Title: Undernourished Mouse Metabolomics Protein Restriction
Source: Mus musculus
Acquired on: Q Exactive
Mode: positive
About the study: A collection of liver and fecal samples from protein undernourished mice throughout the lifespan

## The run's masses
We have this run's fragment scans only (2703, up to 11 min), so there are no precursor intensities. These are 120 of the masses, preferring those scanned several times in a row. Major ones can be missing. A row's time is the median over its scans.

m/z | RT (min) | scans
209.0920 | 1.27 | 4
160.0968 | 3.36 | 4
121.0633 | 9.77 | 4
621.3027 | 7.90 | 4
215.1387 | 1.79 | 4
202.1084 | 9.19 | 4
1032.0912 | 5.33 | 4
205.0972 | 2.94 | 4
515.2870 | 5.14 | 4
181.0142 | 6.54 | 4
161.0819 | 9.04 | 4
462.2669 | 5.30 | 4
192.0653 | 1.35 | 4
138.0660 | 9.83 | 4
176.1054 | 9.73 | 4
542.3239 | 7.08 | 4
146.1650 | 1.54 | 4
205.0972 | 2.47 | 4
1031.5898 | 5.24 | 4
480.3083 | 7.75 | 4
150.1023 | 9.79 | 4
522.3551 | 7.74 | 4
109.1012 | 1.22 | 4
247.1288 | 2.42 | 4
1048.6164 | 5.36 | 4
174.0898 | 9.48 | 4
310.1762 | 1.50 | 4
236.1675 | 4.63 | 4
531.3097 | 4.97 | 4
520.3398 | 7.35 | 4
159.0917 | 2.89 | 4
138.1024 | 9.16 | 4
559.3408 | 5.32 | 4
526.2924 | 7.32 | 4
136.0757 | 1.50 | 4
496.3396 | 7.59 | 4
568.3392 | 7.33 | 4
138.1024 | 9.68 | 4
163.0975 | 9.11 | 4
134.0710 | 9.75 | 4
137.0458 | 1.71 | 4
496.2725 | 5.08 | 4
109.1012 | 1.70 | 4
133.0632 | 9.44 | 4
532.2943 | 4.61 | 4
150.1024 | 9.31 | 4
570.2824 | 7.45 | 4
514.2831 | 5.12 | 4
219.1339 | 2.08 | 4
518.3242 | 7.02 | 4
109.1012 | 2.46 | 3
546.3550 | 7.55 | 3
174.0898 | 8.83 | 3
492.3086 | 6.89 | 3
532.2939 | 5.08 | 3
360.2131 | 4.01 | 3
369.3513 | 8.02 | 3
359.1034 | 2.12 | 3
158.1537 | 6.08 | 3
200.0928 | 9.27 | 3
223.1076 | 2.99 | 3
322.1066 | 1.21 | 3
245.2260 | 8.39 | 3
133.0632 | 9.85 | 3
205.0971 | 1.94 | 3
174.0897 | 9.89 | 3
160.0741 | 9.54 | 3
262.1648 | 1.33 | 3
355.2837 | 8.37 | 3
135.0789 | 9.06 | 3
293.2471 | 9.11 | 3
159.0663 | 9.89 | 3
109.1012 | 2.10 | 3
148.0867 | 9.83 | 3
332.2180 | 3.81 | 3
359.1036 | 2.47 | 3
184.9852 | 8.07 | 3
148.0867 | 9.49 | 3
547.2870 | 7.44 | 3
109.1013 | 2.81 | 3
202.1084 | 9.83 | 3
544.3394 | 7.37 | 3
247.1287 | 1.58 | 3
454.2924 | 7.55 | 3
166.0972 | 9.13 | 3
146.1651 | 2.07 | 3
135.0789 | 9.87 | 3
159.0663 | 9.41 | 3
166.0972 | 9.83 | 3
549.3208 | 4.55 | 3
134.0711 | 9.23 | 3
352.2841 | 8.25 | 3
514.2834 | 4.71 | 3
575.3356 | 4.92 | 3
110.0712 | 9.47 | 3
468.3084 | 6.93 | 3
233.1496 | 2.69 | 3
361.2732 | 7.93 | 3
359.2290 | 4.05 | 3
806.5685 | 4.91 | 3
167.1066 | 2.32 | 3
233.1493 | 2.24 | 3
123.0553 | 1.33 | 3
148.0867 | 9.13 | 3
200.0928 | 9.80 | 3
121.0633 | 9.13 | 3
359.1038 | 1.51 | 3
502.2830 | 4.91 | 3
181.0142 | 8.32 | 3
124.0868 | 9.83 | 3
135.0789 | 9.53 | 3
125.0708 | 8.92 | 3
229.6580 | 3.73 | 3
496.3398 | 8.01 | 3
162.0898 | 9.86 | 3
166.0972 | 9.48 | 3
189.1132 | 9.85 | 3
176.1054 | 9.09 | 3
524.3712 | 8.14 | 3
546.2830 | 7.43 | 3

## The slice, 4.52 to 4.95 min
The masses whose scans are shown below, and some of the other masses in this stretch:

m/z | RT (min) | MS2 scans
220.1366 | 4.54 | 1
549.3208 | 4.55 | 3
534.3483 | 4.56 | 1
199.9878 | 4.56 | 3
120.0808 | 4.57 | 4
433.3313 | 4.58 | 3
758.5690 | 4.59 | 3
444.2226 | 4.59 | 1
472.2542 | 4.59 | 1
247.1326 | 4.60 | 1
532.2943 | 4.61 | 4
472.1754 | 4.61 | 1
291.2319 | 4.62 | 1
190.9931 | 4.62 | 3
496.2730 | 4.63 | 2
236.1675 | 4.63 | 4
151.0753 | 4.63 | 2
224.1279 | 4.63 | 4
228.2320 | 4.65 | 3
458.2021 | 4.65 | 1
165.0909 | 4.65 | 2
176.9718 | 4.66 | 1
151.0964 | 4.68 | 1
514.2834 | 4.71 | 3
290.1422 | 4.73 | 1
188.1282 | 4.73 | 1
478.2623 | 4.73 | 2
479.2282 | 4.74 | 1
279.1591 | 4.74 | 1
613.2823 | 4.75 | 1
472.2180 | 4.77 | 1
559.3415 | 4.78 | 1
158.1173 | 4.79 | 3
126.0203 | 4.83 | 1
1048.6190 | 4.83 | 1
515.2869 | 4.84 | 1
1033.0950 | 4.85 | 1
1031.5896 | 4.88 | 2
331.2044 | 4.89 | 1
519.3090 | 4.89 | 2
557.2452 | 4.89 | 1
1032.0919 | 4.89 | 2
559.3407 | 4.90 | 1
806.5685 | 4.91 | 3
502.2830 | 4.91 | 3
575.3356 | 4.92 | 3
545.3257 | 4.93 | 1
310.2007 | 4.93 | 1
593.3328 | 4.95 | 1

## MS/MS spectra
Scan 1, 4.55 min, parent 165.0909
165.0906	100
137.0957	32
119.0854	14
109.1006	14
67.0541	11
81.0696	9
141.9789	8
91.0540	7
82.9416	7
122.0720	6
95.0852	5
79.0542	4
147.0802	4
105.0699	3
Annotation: The ion is C10H13O2+. (p = 1.00).
Annotated peaks: 165.0906: precursor; 147.0802: C10H11O+ (loss of H2O); 137.0957: C9H13O+ (loss of CO); 122.0720: C8H10O+•; 119.0854: C9H11+ (loss of CH2O2); 109.1006: C8H13+ (loss of C2O2); 105.0699: C8H9+ (loss of C2H4O2); 95.0852: C7H11+ (loss of C3H2O2); 91.0540: C7H7+ (loss of C3H6O2); 81.0696: C6H9+ (loss of C4H4O2); 79.0542: C6H7+ (loss of C4H6O2); 67.0541: C5H7+ (loss of C5H6O2)

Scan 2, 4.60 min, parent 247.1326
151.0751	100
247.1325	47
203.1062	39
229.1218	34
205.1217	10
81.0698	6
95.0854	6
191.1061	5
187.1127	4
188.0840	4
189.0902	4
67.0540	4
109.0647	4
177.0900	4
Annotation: The ion is C15H19O3+. (p = 1.00).
Annotated peaks: 247.1325: precursor; 229.1218: C15H17O2+ (loss of H2O); 205.1217: C13H17O2+ (loss of C2H2O); 203.1062: C13H15O2+ (loss of C2H4O); 191.1061: C12H15O2+ (loss of C3H4O); 151.0751: C9H11O2+ (loss of C6H8O); 95.0854: C7H11+; 81.0698: C6H9+

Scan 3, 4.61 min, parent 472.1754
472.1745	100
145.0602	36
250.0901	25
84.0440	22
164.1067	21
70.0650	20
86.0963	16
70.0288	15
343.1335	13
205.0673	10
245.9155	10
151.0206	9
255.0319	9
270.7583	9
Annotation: Losses from the precursor: C5H7NO3 to 343.1335. Small ions: 164.1067 C10H14NO+, 145.0602 C5H9N2O3+, 86.0963 C5H12N+, 84.0440 C4H6NO+, 70.0650 C4H8N+, 70.0288 C3H4NO+. Possible markers: 86.0963 (leucine or isoleucine immonium), 84.0440 (glutamate or glutamine fragment), 70.0650 (proline immonium).

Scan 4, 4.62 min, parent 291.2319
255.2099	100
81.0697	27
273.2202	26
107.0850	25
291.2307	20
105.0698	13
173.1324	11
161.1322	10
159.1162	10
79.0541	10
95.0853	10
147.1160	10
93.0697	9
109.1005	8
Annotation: Likely formula C19H30O2 ([M+H]+, ion C19H31O2+). (p = 0.92). Likely class: Steroids and steroid derivatives.
Ranked candidates for C19H30O2 [M+H]+: Androsterone, CC12CCC3C(CCC4CC(O)CCC43C)C1CCC2=O: 0.23; CC12CCC(O)CC1CCC1C3CCC(=O)CC3CCC12: 0.06; 3-Hydroxyandrostan-16-one, CC12CCC3C(CCC4CC(O)CCC43C)C1CC(=O)C2: 0.06; CC12CCC3C(CCC4(C)C(=O)CCC34)C1CCC(O)C2: 0.03; something else: 0.62
Annotated peaks: 291.2307: precursor; 273.2202: C19H29O+ (loss of H2O); 255.2099: C19H27+ (loss of 2 H2O); 173.1324: C13H17+; 161.1322: C12H17+; 159.1162: C12H15+; 147.1160: C11H15+; 109.1005: C8H13+; 107.0850: C8H11+; 105.0698: C8H9+; 95.0853: C7H11+; 93.0697: C7H9+; 81.0697: C6H9+; 79.0541: C6H7+

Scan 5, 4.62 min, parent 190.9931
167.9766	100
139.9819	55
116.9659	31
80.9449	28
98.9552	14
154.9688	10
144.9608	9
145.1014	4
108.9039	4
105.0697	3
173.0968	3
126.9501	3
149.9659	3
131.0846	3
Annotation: Likely inorganic or metal-containing ion. (p = 0.80)

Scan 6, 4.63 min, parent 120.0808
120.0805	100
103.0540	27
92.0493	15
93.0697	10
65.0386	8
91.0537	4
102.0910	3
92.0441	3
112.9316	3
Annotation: The ion is C8H10N+. (p = 1.00).
Annotated peaks: 120.0805: precursor; 103.0540: C8H7+ (loss of NH3); 93.0697: C7H9+ (loss of HCN); 92.0493: C6H6N+ (loss of C2H4); 91.0537: C7H7+ (loss of CH3N); 65.0386: C5H5+ (loss of C3H5N)

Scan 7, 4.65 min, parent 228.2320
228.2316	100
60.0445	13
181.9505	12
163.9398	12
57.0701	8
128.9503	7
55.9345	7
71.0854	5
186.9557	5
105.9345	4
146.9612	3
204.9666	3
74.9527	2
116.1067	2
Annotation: [M+H]+ of C14H29NO; a weak lead is N-dodecylacetamide, CCCCCCCCCCCCNC(C)=O or something close to it.

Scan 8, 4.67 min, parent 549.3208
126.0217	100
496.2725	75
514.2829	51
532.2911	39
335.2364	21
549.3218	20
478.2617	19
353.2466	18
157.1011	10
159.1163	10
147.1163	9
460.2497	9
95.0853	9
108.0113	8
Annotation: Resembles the [M+NH4]+ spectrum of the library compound (CC(CCC(=O)O)C1CCC2C3C(O)CC4CC(NCCS(=O)(=O)O)CCC4(C)C3CC(O)C12C, m/z 533.3255); the precursor differs by +O. So [M+NH4]+ of C26H45NO8S. The scaffold is a hypothesis.
Annotated peaks: 549.3218: precursor; 532.2911: C26H46NO8S+ (loss of NH3); 514.2829: C26H44NO7S+ (loss of H2O + NH3); 496.2725: C26H42NO6S+ (loss of 2 H2O + NH3); 478.2617: C26H40NO5S+; 460.2497: C26H38NO4S+; 159.1163: C12H15+; 157.1011: C12H13+; 147.1163: C11H15+; 126.0217: C2H8NO3S+; 108.0113: C2H6NO2S+; 95.0853: C7H11+

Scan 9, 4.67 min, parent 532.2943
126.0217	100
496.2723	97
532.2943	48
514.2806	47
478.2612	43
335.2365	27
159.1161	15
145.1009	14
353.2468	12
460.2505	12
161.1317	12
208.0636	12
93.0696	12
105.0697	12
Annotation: Comes out with scan 8, and the two masses fit one molecule, C26H45NO8S, as [M+NH4]+ there and [M+H]+ here. So this ion is probably C26H46NO8S+.
Annotated peaks: 532.2943: precursor; 514.2806: C26H44NO7S+ (loss of H2O); 496.2723: C26H42NO6S+ (loss of 2 H2O); 478.2612: C26H40NO5S+ (loss of 3 H2O); 460.2505: C26H38NO4S+; 353.2468: C24H33O2+; 335.2365: C24H31O+; 208.0636: C7H14NO4S+; 161.1317: C12H17+; 159.1161: C12H15+; 145.1009: C11H13+; 126.0217: C2H8NO3S+; 105.0697: C8H9+; 93.0696: C7H9+

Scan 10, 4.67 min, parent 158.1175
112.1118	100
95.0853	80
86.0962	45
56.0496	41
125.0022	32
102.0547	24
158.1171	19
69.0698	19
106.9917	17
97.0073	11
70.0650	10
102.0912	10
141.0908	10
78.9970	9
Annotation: The ion is C8H16NO2+. (p = 1.00).
Ranked candidates for C8H15NO2 [M+H]+: 2-aminooct-4-enoic acid, CCCC=CCC(N)C(=O)O: 0.13; 2-amino-6-methylhept-5-enoic acid, CC(C)=CCCC(N)C(=O)O: 0.03; something else: 0.84
Annotated peaks: 158.1171: precursor; 141.0908: C8H13O2+ (loss of NH3); 112.1118: C7H14N+ (loss of CH2O2); 102.0912: C5H12NO+ (loss of C3H4O); 102.0547: C4H8NO2+ (loss of C4H8); 95.0853: C7H11+ (loss of CH5NO2); 86.0962: C5H12N+ (loss of C3H4O2); 70.0650: C4H8N+ (loss of C4H8O2); 69.0698: C5H9+ (loss of C3H7NO2); 56.0496: C3H6N+

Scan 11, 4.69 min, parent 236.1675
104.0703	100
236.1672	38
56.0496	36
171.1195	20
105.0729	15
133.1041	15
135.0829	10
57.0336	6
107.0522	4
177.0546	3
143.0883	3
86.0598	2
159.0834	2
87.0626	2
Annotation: Candidate ion formulas, none certain: C11H26NO2S+, score 0.84. The first would be C11H25NO2S as [M+H]+. If C11H26NO2S+: assigned product ions: 171.1195 C10H19S+, 135.0829 C6H15OS+, 133.1041 C7H17S+, 107.0522 C4H11OS+, 104.0703 C4H10NO2+, 57.0336 C3H5O+, 56.0496 C3H6N+.

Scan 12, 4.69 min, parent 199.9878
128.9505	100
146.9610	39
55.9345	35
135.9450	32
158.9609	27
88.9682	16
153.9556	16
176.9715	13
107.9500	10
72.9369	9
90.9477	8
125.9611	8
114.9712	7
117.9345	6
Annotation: Likely inorganic or metal-containing ion. (p = 0.80)

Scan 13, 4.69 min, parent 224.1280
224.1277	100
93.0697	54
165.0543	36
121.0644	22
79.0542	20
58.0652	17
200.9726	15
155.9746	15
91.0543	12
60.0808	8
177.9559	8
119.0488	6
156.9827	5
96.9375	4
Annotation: The ion is C12H18NO3+. (p = 1.00).
Annotated peaks: 224.1277: precursor; 165.0543: C9H9O3+ (loss of C3H9N); 121.0644: C8H9O+; 119.0488: C8H7O+; 93.0697: C7H9+; 91.0543: C7H7+; 79.0542: C6H7+; 60.0808: C3H10N+; 58.0652: C3H8N+

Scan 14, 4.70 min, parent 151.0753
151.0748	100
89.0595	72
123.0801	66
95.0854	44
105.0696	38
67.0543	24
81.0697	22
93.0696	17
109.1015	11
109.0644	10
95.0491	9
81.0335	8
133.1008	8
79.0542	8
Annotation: The ion is C9H11O2+. (p = 1.00).
Annotated peaks: 151.0748: precursor; 123.0801: C8H11O+ (loss of CO); 109.0644: C7H9O+ (loss of C2H2O); 105.0696: C8H9+ (loss of CH2O2); 95.0854: C7H11+ (loss of C2O2); 95.0491: C6H7O+ (loss of C3H4O); 93.0696: C7H9+ (loss of C2H2O2); 81.0697: C6H9+ (loss of C3H2O2); 81.0335: C5H5O+ (loss of C4H6O); 79.0542: C6H7+ (loss of C3H4O2); 67.0543: C5H7+ (loss of C4H4O2)

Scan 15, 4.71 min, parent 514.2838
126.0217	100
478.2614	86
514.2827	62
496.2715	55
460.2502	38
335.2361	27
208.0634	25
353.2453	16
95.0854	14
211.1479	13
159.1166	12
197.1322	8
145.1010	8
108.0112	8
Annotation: Level 3: related to the [M+H]+ ion of Taurodeoxycholic acid, CC(CCC(=O)NCCS(=O)(=O)O)C1CCC2C3CCC4CC(O)CCC4(C)C3CC(O)C12C, with +O -H2 (+13.9793 Da). So [M+H]+ of C26H43NO7S. The scaffold is a hypothesis.
Annotated peaks: 514.2827: precursor; 496.2715: C26H42NO6S+ (loss of H2O); 478.2614: C26H40NO5S+ (loss of 2 H2O); 335.2361: C24H31O+; 211.1479: C16H19+; 208.0634: C7H14NO4S+; 159.1166: C12H15+; 145.1010: C11H13+; 126.0217: C2H8NO3S+; 108.0112: C2H6NO2S+; 95.0854: C7H11+

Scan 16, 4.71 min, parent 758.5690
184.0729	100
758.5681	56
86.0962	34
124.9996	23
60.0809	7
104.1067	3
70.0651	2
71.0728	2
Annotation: phosphatidylcholine; PC 34:2; C42H80NO8P; [M+H]+.
Annotated peaks: 758.5681: precursor; 184.0729: C5H15NO4P+; 124.9996: C2H6O4P+; 86.0962: C5H12N+; 60.0809: C3H10N+

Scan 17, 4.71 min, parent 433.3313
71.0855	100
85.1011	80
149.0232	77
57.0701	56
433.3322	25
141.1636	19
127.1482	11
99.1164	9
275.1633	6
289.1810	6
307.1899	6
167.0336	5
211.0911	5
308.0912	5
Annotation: Likely formula C27H44O4 ([M+H]+, ion C27H45O4+). (p = 0.90).
Ranked candidates for C27H44O4 [M+H]+: CC(C)CCCCCCCOC(=O)c1ccccc1C(=O)OCCCCCCC(C)C: 0.14; 2-O-decyl 1-O-nonyl benzene-1,2-dicarboxylate, CCCCCCCCCCOC(=O)c1ccccc1C(=O)OCCCCCCCCC: 0.09; something else: 0.77
Annotated peaks: 433.3322: precursor; 307.1899: C18H27O4+; 275.1633: C17H23O3+; 167.0336: C8H7O4+; 149.0232: C8H5O3+; 141.1636: C10H21+; 127.1482: C9H19+; 99.1164: C7H15+; 85.1011: C6H13+; 71.0855: C5H11+; 57.0701: C4H9+

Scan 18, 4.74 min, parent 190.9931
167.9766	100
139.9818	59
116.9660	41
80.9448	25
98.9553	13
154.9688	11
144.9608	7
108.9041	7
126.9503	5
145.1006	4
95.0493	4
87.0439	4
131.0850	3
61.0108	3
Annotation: Likely inorganic or metal-containing ion. (p = 0.80)

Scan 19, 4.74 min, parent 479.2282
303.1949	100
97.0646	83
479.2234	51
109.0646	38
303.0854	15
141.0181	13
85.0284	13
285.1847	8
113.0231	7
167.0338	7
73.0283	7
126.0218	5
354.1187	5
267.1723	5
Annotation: Losses from the precursor: C6H8O6 to 303.1949. Small ions: 141.0181 C6H5O4+, 113.0231 C5H5O3+, 109.0646 C7H9O+, 97.0646 C6H9O+, 85.0284 C4H5O2+, 73.0283 C3H5O2+.

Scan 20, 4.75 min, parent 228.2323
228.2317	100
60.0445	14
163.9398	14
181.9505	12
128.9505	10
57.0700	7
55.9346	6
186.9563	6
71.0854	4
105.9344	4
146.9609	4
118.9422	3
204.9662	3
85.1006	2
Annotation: [M+H]+ of C14H29NO; a weak lead is N-dodecylacetamide, CCCCCCCCCCCCNC(C)=O or something close to it.

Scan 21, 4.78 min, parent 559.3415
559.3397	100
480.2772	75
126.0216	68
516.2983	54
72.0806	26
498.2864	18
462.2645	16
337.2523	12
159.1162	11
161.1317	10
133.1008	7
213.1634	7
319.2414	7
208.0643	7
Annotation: Best ion formula, uncertain: C28H51N2O7S+. (p = 0.79).
Annotated peaks: 559.3397: precursor; 516.2983: C26H46NO7S+ (loss of C2H5N); 498.2864: C26H44NO6S+ (loss of C2H7NO); 480.2772: C26H42NO5S+; 337.2523: C16H37N2O3S+; 319.2414: C16H35N2O2S+; 213.1634: C16H21+; 161.1317: C12H17+; 159.1162: C12H15+; 133.1008: C10H13+; 126.0216: C2H8NO3S+; 72.0806: C4H10N+

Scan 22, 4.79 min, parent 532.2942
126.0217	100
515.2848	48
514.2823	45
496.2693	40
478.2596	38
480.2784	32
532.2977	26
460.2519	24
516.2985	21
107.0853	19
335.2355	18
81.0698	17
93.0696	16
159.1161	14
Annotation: Appears at about the same time as scan 8, and the two masses fit one molecule, C26H45NO8S, as [M+NH4]+ there and [M+H]+ here. The ion is then C26H46NO8S+.
Ranked candidates for C26H45NO8S [M+H]+: CC(CC(O)C(=O)NCCS(=O)(=O)O)C1CCC2C3C(O)CC4CC(O)CCC4(C)C3CC(O)C12C: 0.23; CC(CC(O)C(=O)NCCS(=O)(=O)O)C1CC(O)C2C3C(O)CC4CC(O)CCC4(C)C3CCC12C: 0.07; something else: 0.70
Annotated peaks: 532.2977: precursor; 514.2823: C26H44NO7S+ (loss of H2O); 478.2596: C26H40NO5S+ (loss of 3 H2O); 460.2519: C26H38NO4S+; 335.2355: C24H31O+; 159.1161: C12H15+; 126.0217: C2H8NO3S+; 107.0853: C8H11+; 93.0696: C7H9+; 81.0698: C6H9+

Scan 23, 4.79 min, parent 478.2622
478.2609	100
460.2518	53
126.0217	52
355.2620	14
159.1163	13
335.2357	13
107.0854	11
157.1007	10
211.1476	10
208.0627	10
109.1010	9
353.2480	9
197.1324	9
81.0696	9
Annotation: Elutes with scan 15, and the two masses fit one molecule, C26H43NO7S, as [M+H]+ there and [M+H-2H2O]+ here. So this ion is probably C26H40NO5S+.
Annotated peaks: 478.2609: precursor; 460.2518: C26H38NO4S+ (loss of H2O); 355.2620: C24H35O2+; 335.2357: C24H31O+; 211.1476: C16H19+; 208.0627: C7H14NO4S+; 197.1324: C15H17+; 159.1163: C12H15+; 157.1007: C12H13+; 126.0217: C2H8NO3S+; 109.1010: C8H13+; 107.0854: C8H11+; 81.0696: C6H9+

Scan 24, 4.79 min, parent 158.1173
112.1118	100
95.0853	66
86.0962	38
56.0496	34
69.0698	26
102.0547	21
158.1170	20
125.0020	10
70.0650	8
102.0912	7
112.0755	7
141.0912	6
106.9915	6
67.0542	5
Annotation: The ion is C8H16NO2+. (p = 1.00).
Ranked candidates for C8H15NO2 [M+H]+: 2-aminooct-4-enoic acid, CCCC=CCC(N)C(=O)O: 0.13; 2-amino-6-methylhept-5-enoic acid, CC(C)=CCCC(N)C(=O)O: 0.03; something else: 0.84
Annotated peaks: 158.1170: precursor; 141.0912: C8H13O2+ (loss of NH3); 112.1118: C7H14N+ (loss of CH2O2); 112.0755: C6H10NO+ (loss of C2H6O); 102.0912: C5H12NO+ (loss of C3H4O); 102.0547: C4H8NO2+ (loss of C4H8); 95.0853: C7H11+ (loss of CH5NO2); 86.0962: C5H12N+ (loss of C3H4O2); 70.0650: C4H8N+ (loss of C4H8O2); 69.0698: C5H9+ (loss of C3H7NO2); 67.0542: C5H7+ (loss of C3H9NO2); 56.0496: C3H6N+

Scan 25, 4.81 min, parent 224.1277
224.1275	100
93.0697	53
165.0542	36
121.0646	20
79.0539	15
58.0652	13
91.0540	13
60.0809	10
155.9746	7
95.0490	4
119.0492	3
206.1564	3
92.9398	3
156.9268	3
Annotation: The ion is C12H18NO3+. (p = 1.00).
Ranked candidates for C12H18NO3 [M]+: tyrosine betaine, C[N+](C)(C)C(Cc1ccc(O)cc1)C(=O)O: 0.10; C[N+](C)(C)CC(OC(=O)O)c1ccccc1 (in silico): 0.05; something else: 0.85
Annotated peaks: 224.1275: precursor; 165.0542: C9H9O3+ (loss of C3H9N); 121.0646: C8H9O+; 119.0492: C8H7O+; 95.0490: C6H7O+; 93.0697: C7H9+; 91.0540: C7H7+; 79.0539: C6H7+; 60.0809: C3H10N+; 58.0652: C3H8N+

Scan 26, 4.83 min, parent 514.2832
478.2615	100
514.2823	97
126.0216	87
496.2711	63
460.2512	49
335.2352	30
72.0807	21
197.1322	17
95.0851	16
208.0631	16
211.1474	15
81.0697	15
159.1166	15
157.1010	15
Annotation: The ion is C26H44NO7S+. (p = 1.00).
Annotated peaks: 514.2823: precursor; 496.2711: C26H42NO6S+ (loss of H2O); 478.2615: C26H40NO5S+ (loss of 2 H2O); 460.2512: C26H38NO4S+ (loss of 3 H2O); 335.2352: C24H31O+; 211.1474: C16H19+; 208.0631: C7H14NO4S+; 197.1322: C15H17+; 159.1166: C12H15+; 157.1010: C12H13+; 126.0216: C2H8NO3S+; 95.0851: C7H11+; 81.0697: C6H9+; 72.0807: C4H10N+

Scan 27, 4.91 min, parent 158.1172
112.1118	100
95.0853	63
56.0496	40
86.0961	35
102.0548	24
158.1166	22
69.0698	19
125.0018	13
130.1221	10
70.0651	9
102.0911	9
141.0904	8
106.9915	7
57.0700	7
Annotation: The ion is C8H16NO2+. (p = 1.00).
Ranked candidates for C8H15NO2 [M+H]+: 2-aminooct-4-enoic acid, CCCC=CCC(N)C(=O)O: 0.13; 2-amino-6-methylhept-5-enoic acid, CC(C)=CCCC(N)C(=O)O: 0.03; something else: 0.84
Annotated peaks: 158.1166: precursor; 141.0904: C8H13O2+ (loss of NH3); 130.1221: C7H16NO+ (loss of CO); 112.1118: C7H14N+ (loss of CH2O2); 102.0911: C5H12NO+ (loss of C3H4O); 102.0548: C4H8NO2+ (loss of C4H8); 95.0853: C7H11+ (loss of CH5NO2); 86.0961: C5H12N+ (loss of C3H4O2); 70.0651: C4H8N+ (loss of C4H8O2); 69.0698: C5H9+ (loss of C3H7NO2); 57.0700: C4H9+; 56.0496: C3H6N+

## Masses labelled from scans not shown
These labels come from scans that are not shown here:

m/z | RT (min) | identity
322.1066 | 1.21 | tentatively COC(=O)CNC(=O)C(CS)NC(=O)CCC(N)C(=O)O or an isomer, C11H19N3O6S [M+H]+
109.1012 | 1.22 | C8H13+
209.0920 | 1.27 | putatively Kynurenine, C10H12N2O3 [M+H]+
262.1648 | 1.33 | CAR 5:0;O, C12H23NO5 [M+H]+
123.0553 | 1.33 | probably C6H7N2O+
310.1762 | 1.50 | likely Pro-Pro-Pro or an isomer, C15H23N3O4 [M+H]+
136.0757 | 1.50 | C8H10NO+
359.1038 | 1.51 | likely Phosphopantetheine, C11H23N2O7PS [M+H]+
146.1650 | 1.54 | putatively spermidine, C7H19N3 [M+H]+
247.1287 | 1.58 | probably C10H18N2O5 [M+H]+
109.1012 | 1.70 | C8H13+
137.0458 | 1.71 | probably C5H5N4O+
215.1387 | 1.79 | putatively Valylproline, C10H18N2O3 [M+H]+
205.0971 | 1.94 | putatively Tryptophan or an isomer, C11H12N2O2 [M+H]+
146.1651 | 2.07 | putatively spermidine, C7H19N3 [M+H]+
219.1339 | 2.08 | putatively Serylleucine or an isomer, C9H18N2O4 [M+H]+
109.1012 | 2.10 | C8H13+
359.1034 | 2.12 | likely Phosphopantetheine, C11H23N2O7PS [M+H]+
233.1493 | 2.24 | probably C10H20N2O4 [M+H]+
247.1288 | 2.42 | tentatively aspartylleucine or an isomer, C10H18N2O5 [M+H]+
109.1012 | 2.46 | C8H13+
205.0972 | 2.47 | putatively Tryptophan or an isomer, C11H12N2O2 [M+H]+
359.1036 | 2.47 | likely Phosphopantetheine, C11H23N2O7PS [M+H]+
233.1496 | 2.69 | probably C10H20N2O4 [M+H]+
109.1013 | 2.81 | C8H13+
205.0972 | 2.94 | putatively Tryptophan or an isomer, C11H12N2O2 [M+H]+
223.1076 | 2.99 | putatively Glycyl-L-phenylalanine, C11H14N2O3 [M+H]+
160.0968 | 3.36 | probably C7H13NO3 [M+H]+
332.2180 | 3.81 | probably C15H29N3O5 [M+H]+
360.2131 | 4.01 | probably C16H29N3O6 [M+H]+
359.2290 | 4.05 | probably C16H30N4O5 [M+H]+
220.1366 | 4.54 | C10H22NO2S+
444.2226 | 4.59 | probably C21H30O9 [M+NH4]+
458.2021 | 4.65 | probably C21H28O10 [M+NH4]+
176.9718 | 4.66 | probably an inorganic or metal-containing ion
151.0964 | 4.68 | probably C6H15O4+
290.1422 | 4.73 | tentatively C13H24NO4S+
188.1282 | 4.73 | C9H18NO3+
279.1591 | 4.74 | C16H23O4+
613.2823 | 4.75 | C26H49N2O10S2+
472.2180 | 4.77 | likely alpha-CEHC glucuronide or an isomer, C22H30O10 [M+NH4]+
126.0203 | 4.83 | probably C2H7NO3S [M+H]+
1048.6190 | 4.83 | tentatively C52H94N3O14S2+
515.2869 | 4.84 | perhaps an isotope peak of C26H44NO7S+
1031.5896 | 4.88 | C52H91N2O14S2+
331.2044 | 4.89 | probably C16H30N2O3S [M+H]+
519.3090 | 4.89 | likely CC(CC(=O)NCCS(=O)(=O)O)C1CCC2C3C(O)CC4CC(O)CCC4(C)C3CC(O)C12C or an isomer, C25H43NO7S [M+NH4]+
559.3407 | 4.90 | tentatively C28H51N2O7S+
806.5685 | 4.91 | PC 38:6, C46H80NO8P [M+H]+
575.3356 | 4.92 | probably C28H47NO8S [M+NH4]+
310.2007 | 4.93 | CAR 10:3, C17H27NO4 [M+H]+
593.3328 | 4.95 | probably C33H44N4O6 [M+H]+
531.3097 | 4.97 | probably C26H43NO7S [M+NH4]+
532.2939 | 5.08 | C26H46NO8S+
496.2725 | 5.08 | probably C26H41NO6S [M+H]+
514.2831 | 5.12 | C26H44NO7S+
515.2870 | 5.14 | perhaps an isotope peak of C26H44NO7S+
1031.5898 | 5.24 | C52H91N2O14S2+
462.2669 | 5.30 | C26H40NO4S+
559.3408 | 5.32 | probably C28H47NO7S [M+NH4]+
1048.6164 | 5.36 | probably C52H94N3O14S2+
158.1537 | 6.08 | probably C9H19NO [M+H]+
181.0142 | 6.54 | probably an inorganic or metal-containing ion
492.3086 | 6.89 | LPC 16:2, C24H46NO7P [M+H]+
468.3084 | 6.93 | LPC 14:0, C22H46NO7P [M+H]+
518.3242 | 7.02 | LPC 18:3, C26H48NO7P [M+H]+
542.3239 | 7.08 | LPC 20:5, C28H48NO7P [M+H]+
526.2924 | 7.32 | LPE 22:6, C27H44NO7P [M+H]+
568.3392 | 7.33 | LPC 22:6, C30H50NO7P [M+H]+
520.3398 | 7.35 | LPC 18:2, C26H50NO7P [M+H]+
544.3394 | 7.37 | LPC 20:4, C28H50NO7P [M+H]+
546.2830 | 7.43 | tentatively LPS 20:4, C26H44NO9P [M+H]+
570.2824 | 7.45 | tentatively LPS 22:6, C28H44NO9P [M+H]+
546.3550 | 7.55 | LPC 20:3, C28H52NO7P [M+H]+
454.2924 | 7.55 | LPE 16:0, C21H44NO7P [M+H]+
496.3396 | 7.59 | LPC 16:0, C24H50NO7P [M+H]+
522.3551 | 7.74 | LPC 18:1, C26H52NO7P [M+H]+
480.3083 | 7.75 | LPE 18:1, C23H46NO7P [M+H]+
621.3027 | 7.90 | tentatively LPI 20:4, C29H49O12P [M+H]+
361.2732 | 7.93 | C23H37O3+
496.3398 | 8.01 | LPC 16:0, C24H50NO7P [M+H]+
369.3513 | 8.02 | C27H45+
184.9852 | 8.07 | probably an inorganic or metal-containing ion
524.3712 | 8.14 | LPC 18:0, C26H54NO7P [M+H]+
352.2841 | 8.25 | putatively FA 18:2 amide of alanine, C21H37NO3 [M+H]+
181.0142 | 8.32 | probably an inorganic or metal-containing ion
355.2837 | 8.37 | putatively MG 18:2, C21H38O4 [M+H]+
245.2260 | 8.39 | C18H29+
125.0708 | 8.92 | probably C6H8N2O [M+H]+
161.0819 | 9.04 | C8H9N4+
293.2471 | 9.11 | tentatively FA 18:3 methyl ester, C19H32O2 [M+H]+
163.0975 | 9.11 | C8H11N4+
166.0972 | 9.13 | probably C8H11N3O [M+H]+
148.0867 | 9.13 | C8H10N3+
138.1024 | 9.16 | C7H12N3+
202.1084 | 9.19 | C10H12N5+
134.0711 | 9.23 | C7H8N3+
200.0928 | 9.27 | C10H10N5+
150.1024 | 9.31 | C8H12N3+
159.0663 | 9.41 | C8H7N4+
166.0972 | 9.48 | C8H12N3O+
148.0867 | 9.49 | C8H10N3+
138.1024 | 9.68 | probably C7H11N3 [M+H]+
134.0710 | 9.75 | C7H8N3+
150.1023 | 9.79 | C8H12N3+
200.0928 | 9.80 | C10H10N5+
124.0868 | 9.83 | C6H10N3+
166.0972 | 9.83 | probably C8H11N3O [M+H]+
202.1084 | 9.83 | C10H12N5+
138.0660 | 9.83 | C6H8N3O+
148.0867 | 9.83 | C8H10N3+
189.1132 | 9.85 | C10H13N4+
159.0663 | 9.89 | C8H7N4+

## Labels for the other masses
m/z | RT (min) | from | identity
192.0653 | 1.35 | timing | probably [M+H-NH3]+ of the molecule that gives 209.0920 (putatively Kynurenine)
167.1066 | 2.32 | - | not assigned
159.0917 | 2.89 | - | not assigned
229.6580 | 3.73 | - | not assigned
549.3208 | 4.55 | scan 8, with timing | probably [M+NH4]+ of the molecule that gives 532.2943 (C26H45NO8S)
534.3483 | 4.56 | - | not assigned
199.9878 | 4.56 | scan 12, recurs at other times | probably an inorganic or metal-containing ion (perhaps background, or a peak's tail)
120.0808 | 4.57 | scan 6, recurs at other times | C8H10N+ (perhaps background, or a peak's tail)
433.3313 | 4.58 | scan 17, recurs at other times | probably C27H44O4 [M+H]+ (perhaps background, or a peak's tail)
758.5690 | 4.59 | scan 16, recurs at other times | PC 34:2, C42H80NO8P [M+H]+ (perhaps background, or a peak's tail)
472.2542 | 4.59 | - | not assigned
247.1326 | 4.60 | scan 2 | C15H19O3+
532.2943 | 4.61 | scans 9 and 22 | probably C26H45NO8S [M+H]+
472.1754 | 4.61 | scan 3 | not assigned
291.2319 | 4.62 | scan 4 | probably C19H30O2 [M+H]+
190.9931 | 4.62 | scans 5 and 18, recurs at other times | probably an inorganic or metal-containing ion (perhaps background, or a peak's tail)
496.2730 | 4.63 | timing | probably [M+H-H2O]+ of the molecule that gives 514.2834 (C26H43NO7S)
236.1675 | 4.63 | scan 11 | not assigned
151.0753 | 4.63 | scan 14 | C9H11O2+
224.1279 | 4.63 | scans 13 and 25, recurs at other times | C12H18NO3+ (perhaps background, or a peak's tail)
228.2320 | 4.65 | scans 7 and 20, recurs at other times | tentatively N-dodecylacetamide or an isomer, C14H29NO [M+H]+, usually a lab contaminant (perhaps background, or a peak's tail)
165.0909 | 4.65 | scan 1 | C10H13O2+
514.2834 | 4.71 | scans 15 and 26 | probably C26H43NO7S [M+H]+
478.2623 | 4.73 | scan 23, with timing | probably [M+H-2H2O]+ of the molecule that gives 514.2834 (C26H43NO7S)
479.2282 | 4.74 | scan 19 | not assigned
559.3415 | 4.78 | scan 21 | tentatively C28H51N2O7S+
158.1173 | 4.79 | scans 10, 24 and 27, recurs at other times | C8H16NO2+ (perhaps background, or a peak's tail)
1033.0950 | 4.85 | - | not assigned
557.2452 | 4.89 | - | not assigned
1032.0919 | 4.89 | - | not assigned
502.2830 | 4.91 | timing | probably [M+H]+ of the molecule that gives 519.3090 (C25H43NO7S)
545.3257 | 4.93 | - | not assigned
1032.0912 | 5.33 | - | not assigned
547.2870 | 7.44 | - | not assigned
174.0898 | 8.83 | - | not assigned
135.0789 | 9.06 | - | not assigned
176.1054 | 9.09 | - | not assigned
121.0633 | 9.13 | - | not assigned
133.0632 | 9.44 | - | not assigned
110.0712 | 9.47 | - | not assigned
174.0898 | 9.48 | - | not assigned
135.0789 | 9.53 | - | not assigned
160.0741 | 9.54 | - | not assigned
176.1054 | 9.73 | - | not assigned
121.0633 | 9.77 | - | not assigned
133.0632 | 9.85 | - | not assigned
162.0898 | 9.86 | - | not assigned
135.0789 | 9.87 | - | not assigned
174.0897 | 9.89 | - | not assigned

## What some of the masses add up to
- At 1.27 min, 2 masses probably come from one molecule, putatively Kynurenine (C10H12N2O3): 209.0920 [M+H]+ and 192.0653 [M+H-NH3]+.
- At 4.61 min, 2 masses probably come from one molecule, C26H45NO8S: 532.2943 [M+H]+ and 549.3208 [M+NH4]+.
- At 4.71 min, 3 masses probably come from one molecule, C26H43NO7S: 514.2834 [M+H]+, 496.2730 [M+H-H2O]+ and 478.2623 [M+H-2H2O]+.
- At 4.89 min, 2 masses probably come from one molecule, likely CC(CC(=O)NCCS(=O)(=O)O)C1CCC2C3C(O)CC4CC(O)CCC4(C)C3CC(O)C12C or an isomer (C25H43NO7S): 519.3090 [M+NH4]+ and 502.2830 [M+H]+.